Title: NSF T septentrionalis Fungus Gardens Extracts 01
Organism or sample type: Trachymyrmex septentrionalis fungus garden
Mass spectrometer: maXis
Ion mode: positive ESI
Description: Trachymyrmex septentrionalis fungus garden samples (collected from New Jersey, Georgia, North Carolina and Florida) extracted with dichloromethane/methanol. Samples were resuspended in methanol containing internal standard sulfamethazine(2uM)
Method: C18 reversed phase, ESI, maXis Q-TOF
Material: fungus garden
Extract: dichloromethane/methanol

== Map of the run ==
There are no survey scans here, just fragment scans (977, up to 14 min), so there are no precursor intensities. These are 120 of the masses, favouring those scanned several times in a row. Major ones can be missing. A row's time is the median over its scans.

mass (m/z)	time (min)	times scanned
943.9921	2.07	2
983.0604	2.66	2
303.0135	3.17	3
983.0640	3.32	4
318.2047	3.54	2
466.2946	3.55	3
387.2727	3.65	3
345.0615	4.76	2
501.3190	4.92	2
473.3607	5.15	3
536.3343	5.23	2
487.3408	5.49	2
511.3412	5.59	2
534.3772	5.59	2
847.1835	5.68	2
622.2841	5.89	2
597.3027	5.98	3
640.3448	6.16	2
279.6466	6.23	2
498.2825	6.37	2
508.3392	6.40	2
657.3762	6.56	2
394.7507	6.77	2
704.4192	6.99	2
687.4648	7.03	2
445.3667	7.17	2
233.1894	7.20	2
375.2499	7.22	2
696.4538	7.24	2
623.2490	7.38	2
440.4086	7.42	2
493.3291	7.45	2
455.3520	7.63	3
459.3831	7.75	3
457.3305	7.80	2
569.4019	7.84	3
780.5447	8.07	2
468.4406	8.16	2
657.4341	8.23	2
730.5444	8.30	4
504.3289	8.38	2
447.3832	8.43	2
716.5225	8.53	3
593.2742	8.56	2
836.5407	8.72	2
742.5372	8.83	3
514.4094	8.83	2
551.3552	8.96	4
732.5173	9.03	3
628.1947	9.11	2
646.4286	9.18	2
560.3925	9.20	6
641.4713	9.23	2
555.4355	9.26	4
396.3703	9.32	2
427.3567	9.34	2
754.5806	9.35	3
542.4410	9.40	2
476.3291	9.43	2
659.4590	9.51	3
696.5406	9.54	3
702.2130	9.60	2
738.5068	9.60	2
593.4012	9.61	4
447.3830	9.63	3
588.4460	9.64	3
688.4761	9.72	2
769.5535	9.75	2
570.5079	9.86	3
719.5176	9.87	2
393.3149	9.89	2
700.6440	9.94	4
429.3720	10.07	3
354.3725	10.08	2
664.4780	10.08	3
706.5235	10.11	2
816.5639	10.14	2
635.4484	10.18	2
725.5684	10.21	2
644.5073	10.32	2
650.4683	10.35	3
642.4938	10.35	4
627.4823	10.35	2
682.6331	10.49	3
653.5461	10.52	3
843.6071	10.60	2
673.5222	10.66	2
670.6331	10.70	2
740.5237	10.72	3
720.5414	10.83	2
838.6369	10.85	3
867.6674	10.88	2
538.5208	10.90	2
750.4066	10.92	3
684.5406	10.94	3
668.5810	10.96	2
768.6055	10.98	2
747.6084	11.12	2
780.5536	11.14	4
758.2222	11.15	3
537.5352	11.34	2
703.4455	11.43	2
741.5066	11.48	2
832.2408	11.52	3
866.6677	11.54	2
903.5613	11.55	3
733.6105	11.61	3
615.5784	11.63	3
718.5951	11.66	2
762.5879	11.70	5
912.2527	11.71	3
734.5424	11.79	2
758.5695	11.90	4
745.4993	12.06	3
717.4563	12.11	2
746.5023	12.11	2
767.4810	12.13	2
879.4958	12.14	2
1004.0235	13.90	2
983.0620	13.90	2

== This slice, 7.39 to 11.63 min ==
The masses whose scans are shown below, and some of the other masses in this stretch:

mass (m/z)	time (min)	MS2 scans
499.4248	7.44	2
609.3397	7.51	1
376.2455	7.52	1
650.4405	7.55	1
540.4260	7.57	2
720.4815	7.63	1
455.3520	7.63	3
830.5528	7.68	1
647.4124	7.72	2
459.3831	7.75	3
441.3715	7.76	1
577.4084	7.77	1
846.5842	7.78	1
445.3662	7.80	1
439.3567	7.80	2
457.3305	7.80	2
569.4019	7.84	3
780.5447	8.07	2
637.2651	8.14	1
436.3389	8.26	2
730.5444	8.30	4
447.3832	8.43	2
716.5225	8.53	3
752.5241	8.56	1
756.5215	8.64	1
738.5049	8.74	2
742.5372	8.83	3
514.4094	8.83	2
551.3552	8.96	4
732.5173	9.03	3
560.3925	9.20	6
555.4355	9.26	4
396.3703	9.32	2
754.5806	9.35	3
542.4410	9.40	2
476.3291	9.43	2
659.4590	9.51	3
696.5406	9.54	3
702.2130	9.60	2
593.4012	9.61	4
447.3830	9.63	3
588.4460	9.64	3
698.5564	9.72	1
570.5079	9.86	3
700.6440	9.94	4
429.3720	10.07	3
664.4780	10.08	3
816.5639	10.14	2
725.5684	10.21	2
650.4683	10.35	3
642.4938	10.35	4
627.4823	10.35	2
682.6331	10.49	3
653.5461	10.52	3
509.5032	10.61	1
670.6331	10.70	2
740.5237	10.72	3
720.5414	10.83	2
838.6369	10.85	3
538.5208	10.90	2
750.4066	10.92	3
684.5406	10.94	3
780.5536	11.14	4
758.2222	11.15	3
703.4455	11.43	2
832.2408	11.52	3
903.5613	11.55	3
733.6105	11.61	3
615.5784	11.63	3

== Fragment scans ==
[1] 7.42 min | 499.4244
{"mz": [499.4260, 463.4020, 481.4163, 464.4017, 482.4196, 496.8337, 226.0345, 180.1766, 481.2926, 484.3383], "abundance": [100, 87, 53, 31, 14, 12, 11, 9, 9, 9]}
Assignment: Ion formula probably C32H55N2O2+.
Annotated peaks:
  m/z 499.4260 precursor
  m/z 481.4163 C32H53N2O+ (loss of H2O)
  m/z 463.4020 C32H51N2+ (loss of 2 H2O)

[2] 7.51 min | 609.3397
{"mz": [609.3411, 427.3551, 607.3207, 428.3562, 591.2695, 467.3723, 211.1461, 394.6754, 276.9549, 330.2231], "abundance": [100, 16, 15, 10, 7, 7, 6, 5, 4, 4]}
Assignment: Ion formula probably C34H50NaO8+. Another ion of the same compound would help confirm this.

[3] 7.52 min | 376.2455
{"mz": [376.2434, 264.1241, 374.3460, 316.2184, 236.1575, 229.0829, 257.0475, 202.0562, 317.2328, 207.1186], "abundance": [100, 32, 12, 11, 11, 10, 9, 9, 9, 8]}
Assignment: Ion formula probably C20H35NNaO4+. A better scan would help confirm this.

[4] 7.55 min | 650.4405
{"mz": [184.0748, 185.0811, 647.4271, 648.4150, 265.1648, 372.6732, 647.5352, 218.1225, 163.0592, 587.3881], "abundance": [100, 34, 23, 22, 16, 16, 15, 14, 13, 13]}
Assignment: A weak lead: PC 25:1;O, C33H64NO9P, [M+H]+. A better scan would help confirm this.
Annotated peaks:
  m/z 265.1648 C12H25O6+
  m/z 184.0748 C12H10NO+
  m/z 163.0592 C6H11O5+

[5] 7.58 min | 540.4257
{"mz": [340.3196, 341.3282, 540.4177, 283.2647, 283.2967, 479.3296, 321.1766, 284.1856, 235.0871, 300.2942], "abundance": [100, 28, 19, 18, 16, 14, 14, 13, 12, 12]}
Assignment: Ion formula probably C31H58NO6+.
Annotated peaks:
  m/z 340.3196 C21H42NO2+
  m/z 284.1856 C15H26NO4+

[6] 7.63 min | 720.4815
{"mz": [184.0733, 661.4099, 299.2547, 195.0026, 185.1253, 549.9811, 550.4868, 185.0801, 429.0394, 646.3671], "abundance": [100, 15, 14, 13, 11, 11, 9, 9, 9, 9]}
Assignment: Probably PS 31:1, C37H70NO10P, as [M+H]+.
Annotated peaks:
  m/z 661.4099 C34H62O10P+ (loss of C3H9N)
  m/z 185.0801 C9H13O4+
  m/z 184.0733 C5H15NO4P+

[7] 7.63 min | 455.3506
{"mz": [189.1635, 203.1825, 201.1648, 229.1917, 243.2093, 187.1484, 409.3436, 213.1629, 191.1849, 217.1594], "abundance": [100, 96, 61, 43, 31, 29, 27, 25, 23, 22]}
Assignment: Likely formula C30H46O3 ([M+H]+, ion C30H47O3+). Much of the strong signal is not assigned to this ion.

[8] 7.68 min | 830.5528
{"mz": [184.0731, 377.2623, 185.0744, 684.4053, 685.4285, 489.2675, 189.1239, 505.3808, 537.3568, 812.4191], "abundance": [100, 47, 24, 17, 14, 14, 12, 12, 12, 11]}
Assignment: Ion formula probably C44H81NO11P+.

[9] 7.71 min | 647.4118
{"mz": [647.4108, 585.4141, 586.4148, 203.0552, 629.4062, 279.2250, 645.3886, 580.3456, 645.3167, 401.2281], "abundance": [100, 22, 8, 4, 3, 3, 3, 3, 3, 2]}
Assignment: Ion formula probably C35H60NaO9+.

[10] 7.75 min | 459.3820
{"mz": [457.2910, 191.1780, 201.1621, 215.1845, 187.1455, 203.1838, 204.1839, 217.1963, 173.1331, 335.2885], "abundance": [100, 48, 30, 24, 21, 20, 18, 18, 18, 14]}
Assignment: Ion formula probably C30H51O3+. Much of the strong signal is not assigned to this ion.

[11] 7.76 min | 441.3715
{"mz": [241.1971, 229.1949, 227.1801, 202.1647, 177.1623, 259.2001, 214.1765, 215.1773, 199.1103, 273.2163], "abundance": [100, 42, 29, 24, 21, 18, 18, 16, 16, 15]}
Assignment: The ion is C30H49O2+. Much of the strong signal is not assigned to this ion.

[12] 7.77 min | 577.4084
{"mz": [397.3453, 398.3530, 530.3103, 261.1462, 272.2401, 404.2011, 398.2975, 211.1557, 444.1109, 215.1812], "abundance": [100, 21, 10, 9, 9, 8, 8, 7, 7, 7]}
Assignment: Ion formula probably C34H57O7+. Class: Steroids and steroid derivatives.
Ranked candidates for C34H56O7 [M+H]+:
  CC1CCC2(CC3CC4C5CCC6CC(OC7OC(CO)C(O)C(O)C7O)CCC6(C)C5CCC4(C)C3C2C)OC1 (10%)
  CC(C)C(C)CCC(C)C1CCC2C3CC=C4CC(OC5OC(CO)C(O)C(O)C5O)CCC4(C)C3C(=O)CC12C (8%)
  other (82%)
Annotated peaks:
  m/z 398.3530 C28H46O+•
  m/z 397.3453 C28H45O+

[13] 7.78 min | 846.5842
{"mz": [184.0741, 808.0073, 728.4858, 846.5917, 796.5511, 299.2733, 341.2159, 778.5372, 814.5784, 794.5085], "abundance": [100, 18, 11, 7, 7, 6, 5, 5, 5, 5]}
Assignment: Ion formula probably C45H85NO11P+.
Annotated peaks:
  m/z 846.5917 precursor
  m/z 796.5511 C44H79NO9P+
  m/z 778.5372 C44H77NO8P+
  m/z 728.4858 C39H71NO9P+
  m/z 341.2159 C15H33O8+
  m/z 299.2733 C22H35+
  m/z 184.0741 C5H15NO4P+

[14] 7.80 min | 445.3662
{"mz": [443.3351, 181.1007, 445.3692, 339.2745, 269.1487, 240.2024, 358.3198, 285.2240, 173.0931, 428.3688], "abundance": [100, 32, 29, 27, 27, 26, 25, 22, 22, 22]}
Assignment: Ion formula probably C29H49O3+. A better scan would help confirm this.

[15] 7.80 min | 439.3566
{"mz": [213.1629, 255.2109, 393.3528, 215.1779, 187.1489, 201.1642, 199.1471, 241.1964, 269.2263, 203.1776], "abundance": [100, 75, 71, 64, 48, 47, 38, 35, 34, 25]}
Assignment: The ion is C30H47O2+. Class: Prenol lipids. A better scan would help confirm this.
Annotated peaks:
  m/z 393.3528 C29H45+ (loss of CH2O2)
  m/z 269.2263 C20H29+
  m/z 255.2109 C19H27+
  m/z 213.1629 C16H21+
  m/z 201.1642 C15H21+
  m/z 199.1471 C15H19+
  m/z 187.1489 C14H19+

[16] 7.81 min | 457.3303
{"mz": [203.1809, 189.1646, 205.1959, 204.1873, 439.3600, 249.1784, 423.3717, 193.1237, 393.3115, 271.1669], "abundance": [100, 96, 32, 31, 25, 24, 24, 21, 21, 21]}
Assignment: Ion formula probably C29H45O4+.

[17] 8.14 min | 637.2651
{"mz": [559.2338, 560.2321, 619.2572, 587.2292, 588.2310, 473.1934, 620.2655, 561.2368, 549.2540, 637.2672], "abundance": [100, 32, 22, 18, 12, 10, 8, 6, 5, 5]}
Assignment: Likely formula C36H36N4O7 ([M+H]+, ion C36H37N4O7+). Class: Tetrapyrroles and derivatives.
Annotated peaks:
  m/z 637.2672 precursor
  m/z 619.2572 C36H35N4O6+ (loss of H2O)
  m/z 587.2292 C35H31N4O5+
  m/z 560.2321 C35H32N2O5+•
  m/z 559.2338 C34H31N4O4+ (loss of C2H6O3)

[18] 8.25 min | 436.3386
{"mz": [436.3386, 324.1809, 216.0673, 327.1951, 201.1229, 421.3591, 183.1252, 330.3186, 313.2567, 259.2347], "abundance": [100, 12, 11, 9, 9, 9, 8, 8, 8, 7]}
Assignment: Ion formula probably C24H47NNaO4+. Another ion of the same compound would help confirm this.

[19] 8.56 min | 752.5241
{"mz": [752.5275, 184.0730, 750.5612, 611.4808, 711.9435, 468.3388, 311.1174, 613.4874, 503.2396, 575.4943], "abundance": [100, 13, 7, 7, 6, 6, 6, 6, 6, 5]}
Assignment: Fragments are those of a phosphatidylcholine. Mass fits PC 34:5, C42H74NO8P, as [M+H]+.
Annotated peaks:
  m/z 752.5275 precursor
  m/z 611.4808 C36H68O5P+
  m/z 184.0730 C5H15NO4P+

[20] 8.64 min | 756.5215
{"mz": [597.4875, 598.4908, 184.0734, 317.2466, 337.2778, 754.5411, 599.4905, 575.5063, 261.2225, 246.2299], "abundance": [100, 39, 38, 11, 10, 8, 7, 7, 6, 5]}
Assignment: A weak lead: PE 36:4;O, C41H74NO9P, [M+H]+.
Annotated peaks:
  m/z 317.2466 C21H33O2+
  m/z 184.0734 C5H15NO4P+

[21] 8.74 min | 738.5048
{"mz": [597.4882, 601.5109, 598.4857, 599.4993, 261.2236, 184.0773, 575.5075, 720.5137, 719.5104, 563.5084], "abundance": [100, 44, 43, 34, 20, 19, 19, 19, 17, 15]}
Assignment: The ion is C41H73NO8P+. Class: Glycerophospholipids.
Annotated peaks:
  m/z 597.4882 C39H65O4+
  m/z 575.5075 C40H65NO+•

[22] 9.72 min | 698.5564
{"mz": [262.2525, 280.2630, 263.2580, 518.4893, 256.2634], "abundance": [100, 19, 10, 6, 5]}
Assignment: Likely formula C40H75NO8 ([M+H]+, ion C40H76NO8+). Class: Sphingolipids.
Annotated peaks:
  m/z 280.2630 C18H34NO+
  m/z 262.2525 C18H32N+
  m/z 256.2634 C16H34NO+

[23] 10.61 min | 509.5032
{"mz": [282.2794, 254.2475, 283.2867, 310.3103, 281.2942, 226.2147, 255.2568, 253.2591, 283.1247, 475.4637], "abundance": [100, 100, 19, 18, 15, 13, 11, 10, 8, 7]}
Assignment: Likely formula C32H64N2O2 ([M+H]+, ion C32H65N2O2+). Class: Fatty Acyls.
Ranked candidates for C32H64N2O2 [M+H]+:
  N-[2-(tetradecanoylamino)ethyl]hexadecanamide, CCCCCCCCCCCCCCCC(=O)NCCNC(=O)CCCCCCCCCCCCC (50%)
  other (50%)
Annotated peaks:
  m/z 475.4637 C31H59N2O+
  m/z 310.3103 C20H40NO+
  m/z 282.2794 C18H36NO+
  m/z 281.2942 C18H37N2+
  m/z 254.2475 C16H32NO+

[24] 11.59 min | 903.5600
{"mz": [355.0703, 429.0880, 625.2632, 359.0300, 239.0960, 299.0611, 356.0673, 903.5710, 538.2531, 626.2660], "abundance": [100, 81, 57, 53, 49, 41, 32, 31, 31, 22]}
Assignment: The ion is C55H75N4O7+.
Annotated peaks:
  m/z 903.5710 precursor
  m/z 625.2632 C35H37N4O7+
  m/z 538.2531 C29H36N3O7+
  m/z 355.0703 C21H11N2O4+

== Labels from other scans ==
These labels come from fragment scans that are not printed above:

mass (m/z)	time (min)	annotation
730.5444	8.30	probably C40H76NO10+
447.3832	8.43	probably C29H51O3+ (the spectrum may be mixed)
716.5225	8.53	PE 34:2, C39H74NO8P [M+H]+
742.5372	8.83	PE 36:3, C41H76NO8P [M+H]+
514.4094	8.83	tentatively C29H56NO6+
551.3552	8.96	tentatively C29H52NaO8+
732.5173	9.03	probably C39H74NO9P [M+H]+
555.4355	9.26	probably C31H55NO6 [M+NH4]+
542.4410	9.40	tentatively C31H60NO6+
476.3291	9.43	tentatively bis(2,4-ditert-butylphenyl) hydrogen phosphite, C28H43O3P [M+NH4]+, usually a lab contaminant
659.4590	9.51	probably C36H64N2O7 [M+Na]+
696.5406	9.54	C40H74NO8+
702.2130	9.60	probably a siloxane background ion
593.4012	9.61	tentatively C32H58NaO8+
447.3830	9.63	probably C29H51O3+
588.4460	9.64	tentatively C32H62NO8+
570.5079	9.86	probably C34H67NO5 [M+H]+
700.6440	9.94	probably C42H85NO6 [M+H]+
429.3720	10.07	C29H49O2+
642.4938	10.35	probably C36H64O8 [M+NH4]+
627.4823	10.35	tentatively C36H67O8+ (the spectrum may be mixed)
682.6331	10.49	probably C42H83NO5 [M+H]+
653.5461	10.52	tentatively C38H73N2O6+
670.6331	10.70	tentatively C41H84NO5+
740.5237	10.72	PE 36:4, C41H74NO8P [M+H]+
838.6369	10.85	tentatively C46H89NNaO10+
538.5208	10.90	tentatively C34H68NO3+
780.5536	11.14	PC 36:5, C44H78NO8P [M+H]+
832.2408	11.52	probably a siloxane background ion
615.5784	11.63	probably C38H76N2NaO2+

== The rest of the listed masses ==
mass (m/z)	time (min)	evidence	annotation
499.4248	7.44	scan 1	tentatively C32H55N2O2+
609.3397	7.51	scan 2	tentatively C34H50NaO8+
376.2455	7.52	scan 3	tentatively C20H35NNaO4+
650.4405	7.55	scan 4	tentatively PC 25:1;O, C33H64NO9P [M+H]+
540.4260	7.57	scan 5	tentatively C31H58NO6+
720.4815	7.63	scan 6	likely PS 31:1, C37H70NO10P [M+H]+
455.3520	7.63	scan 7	probably C30H46O3 [M+H]+ (the spectrum may be mixed)
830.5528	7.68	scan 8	tentatively C44H81NO11P+
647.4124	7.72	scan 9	tentatively C35H60NaO9+
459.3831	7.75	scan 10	tentatively C30H51O3+ (the spectrum may be mixed)
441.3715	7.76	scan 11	probably C30H49O2+ (the spectrum may be mixed)
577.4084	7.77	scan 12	tentatively C34H57O7+
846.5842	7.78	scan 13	tentatively C45H85NO11P+
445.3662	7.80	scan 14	tentatively C29H49O3+
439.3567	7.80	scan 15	probably C30H47O2+
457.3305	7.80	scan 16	tentatively C29H45O4+
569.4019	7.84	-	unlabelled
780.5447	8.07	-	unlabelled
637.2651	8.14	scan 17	probably C36H36N4O7 [M+H]+
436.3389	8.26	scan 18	tentatively C24H47NNaO4+
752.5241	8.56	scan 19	PC 34:5, C42H74NO8P [M+H]+
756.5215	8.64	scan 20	tentatively PE 36:4;O, C41H74NO9P [M+H]+
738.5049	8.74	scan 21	C41H73NO8P+
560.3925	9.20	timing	probably [M+Na]+ of the molecule that gives 555.4355 (C31H55NO6)
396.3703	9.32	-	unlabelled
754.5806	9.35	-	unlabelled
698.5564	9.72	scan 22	probably C40H75NO8 [M+H]+
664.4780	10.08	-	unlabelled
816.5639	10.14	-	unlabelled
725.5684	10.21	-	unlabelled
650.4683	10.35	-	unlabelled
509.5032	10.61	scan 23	probably C32H64N2O2 [M+H]+
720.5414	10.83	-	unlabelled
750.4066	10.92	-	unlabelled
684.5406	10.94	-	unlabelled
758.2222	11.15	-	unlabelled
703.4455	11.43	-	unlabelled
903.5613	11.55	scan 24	C55H75N4O7+
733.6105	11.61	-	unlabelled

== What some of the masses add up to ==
- At 9.26 min, 2 masses probably come from one molecule, C31H55NO6: 555.4355 [M+NH4]+ and 560.3925 [M+Na]+.